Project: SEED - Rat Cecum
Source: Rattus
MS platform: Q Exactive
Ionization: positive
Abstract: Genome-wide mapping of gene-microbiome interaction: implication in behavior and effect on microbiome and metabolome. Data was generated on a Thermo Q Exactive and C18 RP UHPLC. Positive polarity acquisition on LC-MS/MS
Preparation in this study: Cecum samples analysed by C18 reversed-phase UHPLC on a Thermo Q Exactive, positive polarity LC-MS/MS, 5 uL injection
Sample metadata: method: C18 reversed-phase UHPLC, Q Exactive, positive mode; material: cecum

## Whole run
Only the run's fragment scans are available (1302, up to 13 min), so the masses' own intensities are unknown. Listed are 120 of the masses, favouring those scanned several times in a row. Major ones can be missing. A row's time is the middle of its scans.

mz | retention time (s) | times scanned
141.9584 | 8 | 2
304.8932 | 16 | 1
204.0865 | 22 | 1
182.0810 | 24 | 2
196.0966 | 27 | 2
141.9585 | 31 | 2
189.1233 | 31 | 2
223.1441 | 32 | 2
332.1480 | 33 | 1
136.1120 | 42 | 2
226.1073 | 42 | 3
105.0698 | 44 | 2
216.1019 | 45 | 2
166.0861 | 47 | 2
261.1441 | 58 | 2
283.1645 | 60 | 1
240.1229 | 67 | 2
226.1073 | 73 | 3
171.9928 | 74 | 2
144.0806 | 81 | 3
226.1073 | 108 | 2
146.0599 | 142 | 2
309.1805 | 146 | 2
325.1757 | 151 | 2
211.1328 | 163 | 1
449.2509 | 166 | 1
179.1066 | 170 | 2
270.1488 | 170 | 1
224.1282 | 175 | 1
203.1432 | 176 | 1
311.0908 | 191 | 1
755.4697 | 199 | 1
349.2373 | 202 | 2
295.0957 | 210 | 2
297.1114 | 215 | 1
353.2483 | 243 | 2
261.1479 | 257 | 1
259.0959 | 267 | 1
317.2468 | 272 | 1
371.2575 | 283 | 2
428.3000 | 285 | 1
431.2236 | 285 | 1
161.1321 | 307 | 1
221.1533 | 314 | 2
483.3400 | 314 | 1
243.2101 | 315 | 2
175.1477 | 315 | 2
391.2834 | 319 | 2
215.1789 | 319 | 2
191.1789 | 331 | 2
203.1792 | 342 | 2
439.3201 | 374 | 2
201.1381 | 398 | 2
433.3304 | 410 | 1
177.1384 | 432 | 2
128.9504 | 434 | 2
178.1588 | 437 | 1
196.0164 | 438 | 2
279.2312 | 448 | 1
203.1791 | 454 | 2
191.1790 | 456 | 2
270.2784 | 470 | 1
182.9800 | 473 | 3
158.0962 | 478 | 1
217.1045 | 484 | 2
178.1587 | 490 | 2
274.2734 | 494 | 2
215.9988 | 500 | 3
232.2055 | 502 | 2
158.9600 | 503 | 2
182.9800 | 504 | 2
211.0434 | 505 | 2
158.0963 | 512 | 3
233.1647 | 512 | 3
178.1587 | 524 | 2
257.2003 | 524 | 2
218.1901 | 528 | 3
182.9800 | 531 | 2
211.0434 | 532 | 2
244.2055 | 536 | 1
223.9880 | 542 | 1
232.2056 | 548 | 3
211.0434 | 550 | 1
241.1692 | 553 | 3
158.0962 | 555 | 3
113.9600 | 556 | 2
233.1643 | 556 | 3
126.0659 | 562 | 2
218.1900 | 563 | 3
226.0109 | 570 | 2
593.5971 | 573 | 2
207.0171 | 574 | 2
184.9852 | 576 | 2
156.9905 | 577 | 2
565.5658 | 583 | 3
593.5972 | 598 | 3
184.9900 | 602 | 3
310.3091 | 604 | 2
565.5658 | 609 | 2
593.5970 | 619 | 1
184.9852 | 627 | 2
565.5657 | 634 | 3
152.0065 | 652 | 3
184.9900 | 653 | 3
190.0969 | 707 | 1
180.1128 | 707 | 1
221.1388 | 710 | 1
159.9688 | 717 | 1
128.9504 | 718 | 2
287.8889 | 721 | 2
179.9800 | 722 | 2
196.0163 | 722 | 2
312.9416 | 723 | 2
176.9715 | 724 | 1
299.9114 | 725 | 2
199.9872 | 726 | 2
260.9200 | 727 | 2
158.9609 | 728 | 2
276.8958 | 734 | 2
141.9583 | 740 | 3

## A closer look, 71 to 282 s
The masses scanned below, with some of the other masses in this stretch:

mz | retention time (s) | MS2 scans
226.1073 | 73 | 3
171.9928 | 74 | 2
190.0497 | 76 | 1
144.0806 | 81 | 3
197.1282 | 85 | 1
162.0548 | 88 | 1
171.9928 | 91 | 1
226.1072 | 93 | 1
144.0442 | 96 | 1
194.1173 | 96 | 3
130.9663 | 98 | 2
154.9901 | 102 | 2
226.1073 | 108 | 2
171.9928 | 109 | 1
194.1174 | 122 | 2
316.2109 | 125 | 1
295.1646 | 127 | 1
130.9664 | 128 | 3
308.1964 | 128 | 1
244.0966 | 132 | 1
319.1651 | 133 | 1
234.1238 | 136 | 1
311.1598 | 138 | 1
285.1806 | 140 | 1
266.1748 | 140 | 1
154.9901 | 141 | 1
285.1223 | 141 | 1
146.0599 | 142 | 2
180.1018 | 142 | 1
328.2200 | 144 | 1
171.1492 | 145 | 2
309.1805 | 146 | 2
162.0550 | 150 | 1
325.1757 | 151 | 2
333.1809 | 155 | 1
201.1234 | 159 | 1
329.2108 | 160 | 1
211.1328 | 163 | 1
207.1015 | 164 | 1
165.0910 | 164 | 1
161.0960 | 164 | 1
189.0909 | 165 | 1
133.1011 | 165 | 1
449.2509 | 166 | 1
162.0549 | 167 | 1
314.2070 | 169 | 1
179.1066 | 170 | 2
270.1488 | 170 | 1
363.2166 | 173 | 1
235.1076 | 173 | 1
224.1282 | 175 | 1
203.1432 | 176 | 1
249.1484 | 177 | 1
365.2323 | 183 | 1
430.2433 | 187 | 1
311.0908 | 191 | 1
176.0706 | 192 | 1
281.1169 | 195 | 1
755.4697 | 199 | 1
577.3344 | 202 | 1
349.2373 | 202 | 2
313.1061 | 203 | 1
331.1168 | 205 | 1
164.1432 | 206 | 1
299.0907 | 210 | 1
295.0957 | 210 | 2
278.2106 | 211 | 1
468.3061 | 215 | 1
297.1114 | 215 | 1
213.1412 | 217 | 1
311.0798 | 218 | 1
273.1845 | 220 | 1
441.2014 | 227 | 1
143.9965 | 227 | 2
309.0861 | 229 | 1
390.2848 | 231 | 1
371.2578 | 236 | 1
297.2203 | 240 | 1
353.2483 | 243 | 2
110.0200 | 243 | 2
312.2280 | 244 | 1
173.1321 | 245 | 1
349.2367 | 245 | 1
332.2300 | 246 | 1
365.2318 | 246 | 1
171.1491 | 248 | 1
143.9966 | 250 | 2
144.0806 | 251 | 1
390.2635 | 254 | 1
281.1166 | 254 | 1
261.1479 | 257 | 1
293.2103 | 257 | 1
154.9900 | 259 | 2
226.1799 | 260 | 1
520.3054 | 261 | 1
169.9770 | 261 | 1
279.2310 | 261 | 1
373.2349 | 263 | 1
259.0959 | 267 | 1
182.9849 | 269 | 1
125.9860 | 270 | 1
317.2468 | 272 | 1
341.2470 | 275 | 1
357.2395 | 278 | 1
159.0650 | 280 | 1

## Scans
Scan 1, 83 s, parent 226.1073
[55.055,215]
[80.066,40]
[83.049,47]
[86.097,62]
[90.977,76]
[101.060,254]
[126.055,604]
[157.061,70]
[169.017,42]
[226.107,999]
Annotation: Tentative composition C11H16NO4+. (p = 0.63).
Peak formulas, by exact mass: m/z 55.055 C4H7+ | m/z 83.049 C5H7O+ | m/z 86.097 C5H12N+ | m/z 101.060 C5H9O2+ | m/z 126.055 C6H8NO2+ | m/z 226.107 C11H16NO4+ (precursor)
Chance of each structure for C11H15NO4 [M+H]+: 0.35 5-(3-hydroxy-2-methyl-4-oxo-1-pyridinyl)pentanoic acid, Cc1c(O)c(=O)ccn1CCCCC(=O)O | 0.65 something else

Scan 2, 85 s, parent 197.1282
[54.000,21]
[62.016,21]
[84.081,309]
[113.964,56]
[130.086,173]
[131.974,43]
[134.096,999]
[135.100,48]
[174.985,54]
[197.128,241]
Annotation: [M+H]+ of C10H16N2O2, probably alpha-Amino-1H-pyrrole-1-hexanoic acid, NC(CCCCn1cccc1)C(=O)O. (p = 0.71). Class: Carboxylic acids and derivatives.
Peak formulas, by exact mass: m/z 84.081 C5H10N+ | m/z 130.086 C6H12NO2+ (*CCCCC(N)C(=O)O) | m/z 134.096 C9H12N+ | m/z 197.128 C10H17N2O2+ (precursor)
Chance of each structure for C10H16N2O2 [M+H]+: 0.71 alpha-Amino-1H-pyrrole-1-hexanoic acid, NC(CCCCn1cccc1)C(=O)O | 0.29 something else

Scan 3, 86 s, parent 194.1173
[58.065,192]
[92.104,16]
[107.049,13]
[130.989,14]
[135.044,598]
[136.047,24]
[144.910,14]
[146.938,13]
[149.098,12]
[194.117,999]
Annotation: [M]+ of C11H16NO2; best candidate, uncertain: (4-carboxyphenyl)methyl-trimethylazanium, C[N+](C)(C)Cc1ccc(C(=O)O)cc1. (p = 0.57).
Peak formulas, by exact mass: m/z 58.065 C3H8N+ | m/z 135.044 C8H7O2+ | m/z 194.117 C11H16NO2+ (precursor)
Chance of each structure for C11H16NO2 [M]+: 0.57 (4-carboxyphenyl)methyl-trimethylazanium, C[N+](C)(C)Cc1ccc(C(=O)O)cc1 | 0.06 (3-carboxyphenyl)methyl-trimethylazanium, C[N+](C)(C)Cc1cccc(C(=O)O)c1 | 0.37 something else

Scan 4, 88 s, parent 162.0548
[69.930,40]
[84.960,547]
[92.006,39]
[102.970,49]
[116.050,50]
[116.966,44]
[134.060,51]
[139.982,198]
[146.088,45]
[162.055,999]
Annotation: Tentative composition C9H8NO2+.

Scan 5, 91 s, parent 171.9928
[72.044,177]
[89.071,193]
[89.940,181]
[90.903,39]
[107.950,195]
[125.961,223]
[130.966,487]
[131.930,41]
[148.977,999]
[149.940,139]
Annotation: Reads as inorganic or metal-containing ion. (p = 0.80)

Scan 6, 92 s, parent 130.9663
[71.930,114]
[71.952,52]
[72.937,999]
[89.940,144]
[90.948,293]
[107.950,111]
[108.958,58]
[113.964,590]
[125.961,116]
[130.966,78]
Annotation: Reads as inorganic or metal-containing ion. (p = 0.80)

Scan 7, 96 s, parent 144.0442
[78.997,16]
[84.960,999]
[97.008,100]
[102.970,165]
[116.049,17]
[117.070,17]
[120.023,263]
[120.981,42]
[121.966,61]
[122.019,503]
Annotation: The ion is C9H6NO+. Another ion of the same compound would help confirm this. Some main peaks are unassigned, so the spectrum may be mixed.

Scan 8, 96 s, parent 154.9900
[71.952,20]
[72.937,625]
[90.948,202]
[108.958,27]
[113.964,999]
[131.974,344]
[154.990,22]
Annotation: Reads as inorganic or metal-containing ion. (p = 0.80)

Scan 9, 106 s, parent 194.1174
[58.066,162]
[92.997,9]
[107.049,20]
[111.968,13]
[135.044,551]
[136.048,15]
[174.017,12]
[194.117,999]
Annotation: [M]+ of C11H16NO2; best candidate, uncertain: (4-carboxyphenyl)methyl-trimethylazanium, C[N+](C)(C)Cc1ccc(C(=O)O)cc1. (p = 0.58).
Peak formulas, by exact mass: m/z 58.066 C3H8N+ | m/z 135.044 C8H7O2+ | m/z 194.117 C11H16NO2+ (precursor)
Chance of each structure for C11H16NO2 [M]+: 0.58 (4-carboxyphenyl)methyl-trimethylazanium, C[N+](C)(C)Cc1ccc(C(=O)O)cc1 | 0.06 (3-carboxyphenyl)methyl-trimethylazanium, C[N+](C)(C)Cc1cccc(C(=O)O)c1 | 0.36 something else

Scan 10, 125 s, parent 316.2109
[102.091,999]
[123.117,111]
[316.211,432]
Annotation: C16H30NO5+; most likely C16H29NO5 as [M+H]+. No structure assigned. A better scan would help confirm this. (p = 0.83).
Peak formulas, by exact mass: m/z 102.091 C5H12NO+ | m/z 123.117 C9H15+ | m/z 316.211 C16H30NO5+ (precursor)

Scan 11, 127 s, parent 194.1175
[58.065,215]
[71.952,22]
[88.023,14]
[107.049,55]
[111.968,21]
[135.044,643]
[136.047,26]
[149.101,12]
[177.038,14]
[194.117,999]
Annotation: [M]+ of C11H16NO2; best candidate, uncertain: (4-carboxyphenyl)methyl-trimethylazanium, C[N+](C)(C)Cc1ccc(C(=O)O)cc1. (p = 0.58).
Peak formulas, by exact mass: m/z 58.065 C3H8N+ | m/z 107.049 C7H7O+ | m/z 135.044 C8H7O2+ | m/z 194.117 C11H16NO2+ (precursor)
Chance of each structure for C11H16NO2 [M]+: 0.58 (4-carboxyphenyl)methyl-trimethylazanium, C[N+](C)(C)Cc1ccc(C(=O)O)cc1 | 0.06 (3-carboxyphenyl)methyl-trimethylazanium, C[N+](C)(C)Cc1cccc(C(=O)O)c1 | 0.36 something else

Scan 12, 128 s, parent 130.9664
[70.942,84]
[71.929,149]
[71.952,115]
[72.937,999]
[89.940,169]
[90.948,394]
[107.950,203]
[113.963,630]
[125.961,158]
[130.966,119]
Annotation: Reads as inorganic or metal-containing ion. (p = 0.80)

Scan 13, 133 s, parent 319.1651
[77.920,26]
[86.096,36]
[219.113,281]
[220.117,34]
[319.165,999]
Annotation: C17H23N2O4+; most likely C17H22N2O4 as [M+H]+. No structure assigned. A better scan would help confirm this. (p = 0.72).
Peak formulas, by exact mass: m/z 86.096 C5H12N+ | m/z 219.113 C12H15N2O2+ | m/z 319.165 C17H23N2O4+ (precursor)

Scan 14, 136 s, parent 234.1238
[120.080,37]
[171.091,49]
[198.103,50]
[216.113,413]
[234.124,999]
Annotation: Tentative composition C12H16N3O2+. A better scan would help confirm this. (p = 0.75).
Peak formulas, by exact mass: m/z 120.080 C8H10N+ | m/z 171.091 C11H11N2+ | m/z 198.103 C12H12N3+ | m/z 216.113 C12H14N3O+ | m/z 234.124 C12H16N3O2+ (precursor)

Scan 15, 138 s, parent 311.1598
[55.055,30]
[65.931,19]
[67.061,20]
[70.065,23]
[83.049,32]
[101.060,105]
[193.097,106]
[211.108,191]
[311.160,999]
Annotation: C15H23N2O5+; most likely C15H22N2O5 as [M+H]+. No structure assigned. A better scan would help confirm this. (p = 0.75).
Peak formulas, by exact mass: m/z 55.055 C4H7+ | m/z 70.065 C4H8N+ | m/z 83.049 C5H7O+ | m/z 101.060 C5H9O2+ | m/z 193.097 C10H13N2O2+ | m/z 211.108 C10H15N2O3+ | m/z 311.160 C15H23N2O5+ (precursor)

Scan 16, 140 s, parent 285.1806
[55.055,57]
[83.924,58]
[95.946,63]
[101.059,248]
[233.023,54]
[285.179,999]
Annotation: Tentative composition C14H25N2O4+. (p = 0.55).
Peak formulas, by exact mass: m/z 55.055 C4H7+ | m/z 101.059 C5H9O2+ | m/z 285.179 C14H25N2O4+ (precursor)

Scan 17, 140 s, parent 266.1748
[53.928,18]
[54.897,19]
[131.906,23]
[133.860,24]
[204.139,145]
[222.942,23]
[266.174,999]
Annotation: C15H24NO3+; most likely C15H23NO3 as [M+H]+. No structure assigned. (p = 0.82).
Peak formulas, by exact mass: m/z 204.139 C13H18NO+ | m/z 266.174 C15H24NO3+ (precursor)

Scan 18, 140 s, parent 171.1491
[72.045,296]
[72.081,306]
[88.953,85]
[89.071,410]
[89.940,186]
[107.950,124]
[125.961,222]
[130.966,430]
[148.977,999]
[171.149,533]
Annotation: Tentative composition C9H19N2O+. Some main peaks are unassigned, so the spectrum may be mixed.

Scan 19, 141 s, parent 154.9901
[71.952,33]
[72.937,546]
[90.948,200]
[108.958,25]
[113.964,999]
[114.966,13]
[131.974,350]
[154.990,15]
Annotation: Reads as inorganic or metal-containing ion. (p = 0.80)

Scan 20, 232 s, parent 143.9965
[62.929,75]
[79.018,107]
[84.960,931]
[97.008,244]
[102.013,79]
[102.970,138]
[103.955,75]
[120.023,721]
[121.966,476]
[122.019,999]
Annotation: Reads as inorganic or metal-containing ion. A better scan would help confirm this. (p = 0.78)

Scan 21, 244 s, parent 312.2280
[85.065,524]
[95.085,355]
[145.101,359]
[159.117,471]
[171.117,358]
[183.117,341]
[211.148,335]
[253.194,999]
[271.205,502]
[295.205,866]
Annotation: Small ions: 159.117 C12H15+, 145.101 C11H13+, 95.085 C7H11+, 85.065 C5H9O+.

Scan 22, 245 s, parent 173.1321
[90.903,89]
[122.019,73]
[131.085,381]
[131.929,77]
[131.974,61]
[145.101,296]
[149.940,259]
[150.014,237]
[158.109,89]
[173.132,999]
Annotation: The ion is C13H17+.

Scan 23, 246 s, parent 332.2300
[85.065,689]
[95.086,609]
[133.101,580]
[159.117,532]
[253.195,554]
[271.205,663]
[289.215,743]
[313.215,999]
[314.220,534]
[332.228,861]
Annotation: The ion is C21H31O3+. What was isolated is the M+1 isotope of that ion. (p = 0.94)

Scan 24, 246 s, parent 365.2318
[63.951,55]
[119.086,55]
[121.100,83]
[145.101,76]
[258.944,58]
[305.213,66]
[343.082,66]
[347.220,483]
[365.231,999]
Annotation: Tentative composition C21H33O5+. (p = 0.88).
Peak formulas, by exact mass: m/z 119.086 C9H11+ | m/z 121.100 C9H13+ | m/z 145.101 C11H13+ | m/z 347.220 C21H31O4+ | m/z 365.231 C21H33O5+ (precursor)
Chance of each structure for C21H32O5 [M+H]+: 0.09 COCCC1OC(=O)CC2C=CC3CC(O)CCC3OC2C(C)=CC1C | 0.04 CC12CCC(O)CC1CC(=O)OC1C2CCC2(C)C1CCC21OCCO1 | 0.03 CCC(C)C(=O)C1=C(O)C(O)(C(=O)CCC(C)C)C(CC=C(C)C)C1=O | 0.84 something else

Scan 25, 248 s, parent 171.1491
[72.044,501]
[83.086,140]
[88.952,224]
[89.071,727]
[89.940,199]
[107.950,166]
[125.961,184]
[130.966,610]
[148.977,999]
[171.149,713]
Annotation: Tentative composition C9H19N2O+. Some main peaks are unassigned, so the spectrum may be mixed.

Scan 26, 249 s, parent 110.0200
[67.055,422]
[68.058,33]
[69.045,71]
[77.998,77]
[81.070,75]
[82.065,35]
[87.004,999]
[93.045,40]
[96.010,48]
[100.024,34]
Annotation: Reads as inorganic or metal-containing ion. A better scan would help confirm this. (p = 0.90)

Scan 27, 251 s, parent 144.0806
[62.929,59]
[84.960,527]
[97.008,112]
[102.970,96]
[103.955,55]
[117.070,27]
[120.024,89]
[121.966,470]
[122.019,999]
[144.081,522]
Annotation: Reads as inorganic or metal-containing ion. A better scan would help confirm this. (p = 0.78)

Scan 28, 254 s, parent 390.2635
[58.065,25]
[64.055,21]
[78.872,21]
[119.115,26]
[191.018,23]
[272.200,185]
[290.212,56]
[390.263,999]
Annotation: Tentative composition C23H36NO4+. (p = 0.85).
Peak formulas, by exact mass: m/z 58.065 C3H8N+ | m/z 272.200 C18H26NO+ | m/z 290.212 C18H28NO2+ | m/z 390.263 C23H36NO4+ (precursor)
Chance of each structure for C23H35NO4 [M+H]+: 0.07 CCCCCCC1CC(C(=O)OCC)(C(=O)OCC)Cc2ncc(CC)cc21 | 0.04 CC(C)(C)CCC1CC(C(CNC(=O)OC(C)(C)C)c2ccccc2)OC1=O | 0.04 CC(C)(C)OC(=O)N1CC2C3CC(=O)CC3(C)CCC2C2(C)CCC(O)C=C12 | 0.85 something else

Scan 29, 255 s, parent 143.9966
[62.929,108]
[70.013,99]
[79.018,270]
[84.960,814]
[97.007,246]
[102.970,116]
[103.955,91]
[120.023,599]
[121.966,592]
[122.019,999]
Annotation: Reads as inorganic or metal-containing ion. A better scan would help confirm this. (p = 0.78)

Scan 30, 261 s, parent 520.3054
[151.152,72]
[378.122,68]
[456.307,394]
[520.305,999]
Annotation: Tentative composition C27H47NNaO5S+. (p = 0.84).
Peak formulas, by exact mass: m/z 456.307 C26H43NNaO4+ | m/z 520.305 C27H47NNaO5S+ (precursor)

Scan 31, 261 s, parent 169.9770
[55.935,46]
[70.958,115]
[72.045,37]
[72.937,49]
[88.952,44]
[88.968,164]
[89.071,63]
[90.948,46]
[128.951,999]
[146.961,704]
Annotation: Reads as inorganic or metal-containing ion. (p = 0.80)

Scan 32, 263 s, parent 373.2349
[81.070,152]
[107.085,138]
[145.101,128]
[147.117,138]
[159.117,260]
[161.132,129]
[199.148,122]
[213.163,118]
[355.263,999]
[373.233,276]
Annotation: Tentative composition C21H34NaO4+. (p = 0.50).
Peak formulas, by exact mass: m/z 81.070 C6H9+ | m/z 107.085 C8H11+ | m/z 145.101 C11H13+ | m/z 147.117 C11H15+ | m/z 159.117 C12H15+ | m/z 161.132 C12H17+ | m/z 199.148 C15H19+ | m/z 213.163 C16H21+ | m/z 373.233 C21H34NaO4+ (precursor)
Chance of each structure for C21H34O4 [M+Na]+: 0.38 Tetrahydrocorticosterone, CC12CC(O)C3C(CCC4CC(O)CCC43C)C1CCC2C(=O)CO | 0.62 something else

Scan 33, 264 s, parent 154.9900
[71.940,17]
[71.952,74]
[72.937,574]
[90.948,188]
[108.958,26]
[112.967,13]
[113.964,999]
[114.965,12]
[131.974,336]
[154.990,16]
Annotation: Reads as inorganic or metal-containing ion. (p = 0.80)

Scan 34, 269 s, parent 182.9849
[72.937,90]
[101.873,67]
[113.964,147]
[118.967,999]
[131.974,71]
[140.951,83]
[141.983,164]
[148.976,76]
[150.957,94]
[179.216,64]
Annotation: Reads as inorganic or metal-containing ion. (p = 0.80)

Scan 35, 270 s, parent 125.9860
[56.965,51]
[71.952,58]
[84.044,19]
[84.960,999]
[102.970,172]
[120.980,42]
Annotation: Reads as calcium adduct ion (CaC3H4NO2+). (p = 0.65)

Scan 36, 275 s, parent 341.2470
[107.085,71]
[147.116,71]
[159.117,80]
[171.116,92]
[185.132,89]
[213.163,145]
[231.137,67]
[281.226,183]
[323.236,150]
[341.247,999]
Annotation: Tentatively Nor-3k, 7a-COOH, CC(CC(=O)O)C1CCC2C3C(O)CC4CC(=O)CCC4(C)C3CCC12C or a related isomer (C23H36O4, [M+H-2H2O]+). (p = 0.54). Class: Steroids and steroid derivatives.
Peak formulas, by exact mass: m/z 107.085 C8H11+ | m/z 147.116 C11H15+ | m/z 159.117 C12H15+ | m/z 171.116 C13H15+ | m/z 185.132 C14H17+ | m/z 213.163 C16H21+ | m/z 231.137 C15H19O2+ | m/z 281.226 C21H29+ | m/z 323.236 C23H31O+ | m/z 341.247 C23H33O2+ (precursor)
Chance of each structure for C23H36O4 [M+H-2H2O]+: 0.40 Nor-3k, 7a-COOH, CC(CC(=O)O)C1CCC2C3C(O)CC4CC(=O)CCC4(C)C3CCC12C | 0.06 CC(CC(=O)O)C1CCC2C3CCC4CC(=O)CCC4(C)C3CC(O)C12C (in silico) | 0.04 CC12CCC(O)CC1CCC1C2CC(=O)C2(C)C(CCCC(=O)O)CCC12 | 0.50 something else

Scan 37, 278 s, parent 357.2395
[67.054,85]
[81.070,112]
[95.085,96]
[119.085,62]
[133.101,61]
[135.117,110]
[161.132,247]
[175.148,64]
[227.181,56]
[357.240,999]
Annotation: Tentative composition C21H34NaO3+. A better scan would help confirm this. (p = 0.69).
Peak formulas, by exact mass: m/z 67.054 C5H7+ | m/z 81.070 C6H9+ | m/z 95.085 C7H11+ | m/z 119.085 C9H11+ | m/z 133.101 C10H13+ | m/z 135.117 C10H15+ | m/z 161.132 C12H17+ | m/z 175.148 C13H19+ | m/z 357.240 C21H34NaO3+ (precursor)
Chance of each structure for C21H34O3 [M+Na]+: 0.14 CC(=O)C1(O)CCC2C3CCC4CC(O)CCC4(C)C3CCC21C | 0.86 something else

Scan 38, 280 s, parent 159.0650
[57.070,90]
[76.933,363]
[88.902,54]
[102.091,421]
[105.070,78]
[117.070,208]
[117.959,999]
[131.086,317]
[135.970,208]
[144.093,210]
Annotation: Reads as inorganic or metal-containing ion. A better scan would help confirm this. (p = 0.78)

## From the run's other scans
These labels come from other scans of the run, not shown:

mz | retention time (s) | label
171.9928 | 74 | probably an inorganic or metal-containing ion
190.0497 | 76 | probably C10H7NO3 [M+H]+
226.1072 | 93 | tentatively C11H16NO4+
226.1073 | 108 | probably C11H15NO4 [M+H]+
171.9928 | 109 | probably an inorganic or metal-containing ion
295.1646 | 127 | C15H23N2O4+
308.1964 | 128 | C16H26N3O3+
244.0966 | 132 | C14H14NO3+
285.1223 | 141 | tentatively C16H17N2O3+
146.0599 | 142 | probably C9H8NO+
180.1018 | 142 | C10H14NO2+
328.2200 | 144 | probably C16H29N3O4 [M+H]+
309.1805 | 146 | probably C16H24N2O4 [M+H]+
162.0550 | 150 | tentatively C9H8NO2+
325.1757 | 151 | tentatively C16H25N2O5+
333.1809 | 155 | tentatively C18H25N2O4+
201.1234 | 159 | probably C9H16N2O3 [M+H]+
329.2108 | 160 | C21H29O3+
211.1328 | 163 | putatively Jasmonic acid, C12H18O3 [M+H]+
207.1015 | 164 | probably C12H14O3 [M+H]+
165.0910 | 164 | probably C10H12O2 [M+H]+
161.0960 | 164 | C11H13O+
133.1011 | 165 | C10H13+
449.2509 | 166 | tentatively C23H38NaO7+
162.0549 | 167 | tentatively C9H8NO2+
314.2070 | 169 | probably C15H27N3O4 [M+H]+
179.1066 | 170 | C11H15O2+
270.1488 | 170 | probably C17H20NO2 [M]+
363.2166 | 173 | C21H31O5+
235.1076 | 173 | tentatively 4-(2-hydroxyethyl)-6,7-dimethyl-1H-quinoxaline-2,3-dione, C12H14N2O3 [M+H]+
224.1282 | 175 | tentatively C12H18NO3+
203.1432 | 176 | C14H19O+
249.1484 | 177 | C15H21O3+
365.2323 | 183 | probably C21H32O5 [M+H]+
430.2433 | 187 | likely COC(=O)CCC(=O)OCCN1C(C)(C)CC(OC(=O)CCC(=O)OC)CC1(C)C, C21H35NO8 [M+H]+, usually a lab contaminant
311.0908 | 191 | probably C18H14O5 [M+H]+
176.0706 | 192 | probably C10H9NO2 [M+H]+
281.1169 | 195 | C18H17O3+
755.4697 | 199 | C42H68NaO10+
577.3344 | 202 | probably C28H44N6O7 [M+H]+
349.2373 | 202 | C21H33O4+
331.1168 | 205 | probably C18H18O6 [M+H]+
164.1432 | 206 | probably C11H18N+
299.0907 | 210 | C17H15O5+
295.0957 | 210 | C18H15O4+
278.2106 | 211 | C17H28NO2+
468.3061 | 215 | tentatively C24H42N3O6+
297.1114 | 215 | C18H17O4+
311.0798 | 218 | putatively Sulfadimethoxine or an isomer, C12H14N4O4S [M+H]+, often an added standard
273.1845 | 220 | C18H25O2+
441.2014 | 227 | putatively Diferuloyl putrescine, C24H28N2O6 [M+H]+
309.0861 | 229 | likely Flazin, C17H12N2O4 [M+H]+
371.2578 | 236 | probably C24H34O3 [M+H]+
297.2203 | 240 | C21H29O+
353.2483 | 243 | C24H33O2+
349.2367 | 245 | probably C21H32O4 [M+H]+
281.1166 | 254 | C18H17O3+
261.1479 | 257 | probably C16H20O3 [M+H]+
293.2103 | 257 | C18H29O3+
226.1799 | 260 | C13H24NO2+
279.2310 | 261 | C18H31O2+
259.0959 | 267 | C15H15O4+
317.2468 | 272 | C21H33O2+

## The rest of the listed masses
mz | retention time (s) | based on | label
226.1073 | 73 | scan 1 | tentatively C11H16NO4+
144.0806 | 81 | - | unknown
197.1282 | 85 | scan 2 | likely alpha-Amino-1H-pyrrole-1-hexanoic acid, C10H16N2O2 [M+H]+
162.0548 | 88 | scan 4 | tentatively C9H8NO2+
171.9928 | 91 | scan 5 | probably an inorganic or metal-containing ion
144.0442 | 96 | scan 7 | probably C9H6NO+ (the spectrum may be mixed)
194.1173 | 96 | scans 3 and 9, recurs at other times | tentatively (4-carboxyphenyl)methyl-trimethylazanium, C11H16NO2 [M]+, usually a lab contaminant (perhaps background, or a peak's tail)
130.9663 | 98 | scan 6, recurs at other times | probably an inorganic or metal-containing ion (perhaps background, or a peak's tail)
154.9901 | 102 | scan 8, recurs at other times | probably an inorganic or metal-containing ion (perhaps background, or a peak's tail)
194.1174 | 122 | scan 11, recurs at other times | tentatively (4-carboxyphenyl)methyl-trimethylazanium, C11H16NO2 [M]+, usually a lab contaminant (perhaps background, or a peak's tail)
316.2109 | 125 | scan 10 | probably C16H29NO5 [M+H]+
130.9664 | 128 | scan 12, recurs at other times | probably an inorganic or metal-containing ion (perhaps background, or a peak's tail)
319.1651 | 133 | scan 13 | probably C17H22N2O4 [M+H]+
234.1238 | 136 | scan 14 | tentatively C12H16N3O2+
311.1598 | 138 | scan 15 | probably C15H22N2O5 [M+H]+
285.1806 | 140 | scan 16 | tentatively C14H25N2O4+
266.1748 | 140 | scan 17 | probably C15H23NO3 [M+H]+
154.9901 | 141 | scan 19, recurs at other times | probably an inorganic or metal-containing ion (perhaps background, or a peak's tail)
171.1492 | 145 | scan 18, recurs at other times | tentatively C9H19N2O+ (the spectrum may be mixed) (perhaps background, or a peak's tail)
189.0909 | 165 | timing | probably [M+H-H2O]+ of the molecule that gives 207.1015 (C12H14O3)
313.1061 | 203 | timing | probably [M+H-H2O]+ of the molecule that gives 331.1168 (C18H18O6)
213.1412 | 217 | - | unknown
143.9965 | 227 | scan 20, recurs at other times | probably an inorganic or metal-containing ion (perhaps background, or a peak's tail)
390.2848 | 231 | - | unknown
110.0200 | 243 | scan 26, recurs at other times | probably an inorganic or metal-containing ion (perhaps background, or a peak's tail)
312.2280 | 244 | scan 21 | unknown
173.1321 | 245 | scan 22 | probably C13H17+
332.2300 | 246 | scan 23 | perhaps an isotope peak of C21H31O3+
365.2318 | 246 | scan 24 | tentatively C21H33O5+
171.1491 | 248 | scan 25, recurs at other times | tentatively C9H19N2O+ (the spectrum may be mixed) (perhaps background, or a peak's tail)
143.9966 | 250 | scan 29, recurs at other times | probably an inorganic or metal-containing ion (perhaps background, or a peak's tail)
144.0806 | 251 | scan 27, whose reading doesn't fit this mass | unknown
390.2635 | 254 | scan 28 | tentatively C23H36NO4+
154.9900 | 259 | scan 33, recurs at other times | probably an inorganic or metal-containing ion (perhaps background, or a peak's tail)
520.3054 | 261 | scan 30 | tentatively C27H47NNaO5S+
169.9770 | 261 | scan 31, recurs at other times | probably an inorganic or metal-containing ion (perhaps background, or a peak's tail)
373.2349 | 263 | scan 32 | tentatively C21H34NaO4+
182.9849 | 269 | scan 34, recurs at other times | probably an inorganic or metal-containing ion (perhaps background, or a peak's tail)
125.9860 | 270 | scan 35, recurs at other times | probably a calcium adduct ion (perhaps background, or a peak's tail)
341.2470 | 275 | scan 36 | tentatively Nor-3k, 7a-COOH or an isomer, C23H36O4 [M+H-2H2O]+
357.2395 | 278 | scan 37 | tentatively C21H34NaO3+
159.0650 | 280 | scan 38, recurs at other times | probably an inorganic or metal-containing ion (perhaps background, or a peak's tail)

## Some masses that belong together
- At 164 s, 2 masses probably come from one molecule, C12H14O3: 207.1015 [M+H]+ and 189.0909 [M+H-H2O]+.
- At 205 s, 2 masses probably come from one molecule, C18H18O6: 331.1168 [M+H]+ and 313.1061 [M+H-H2O]+.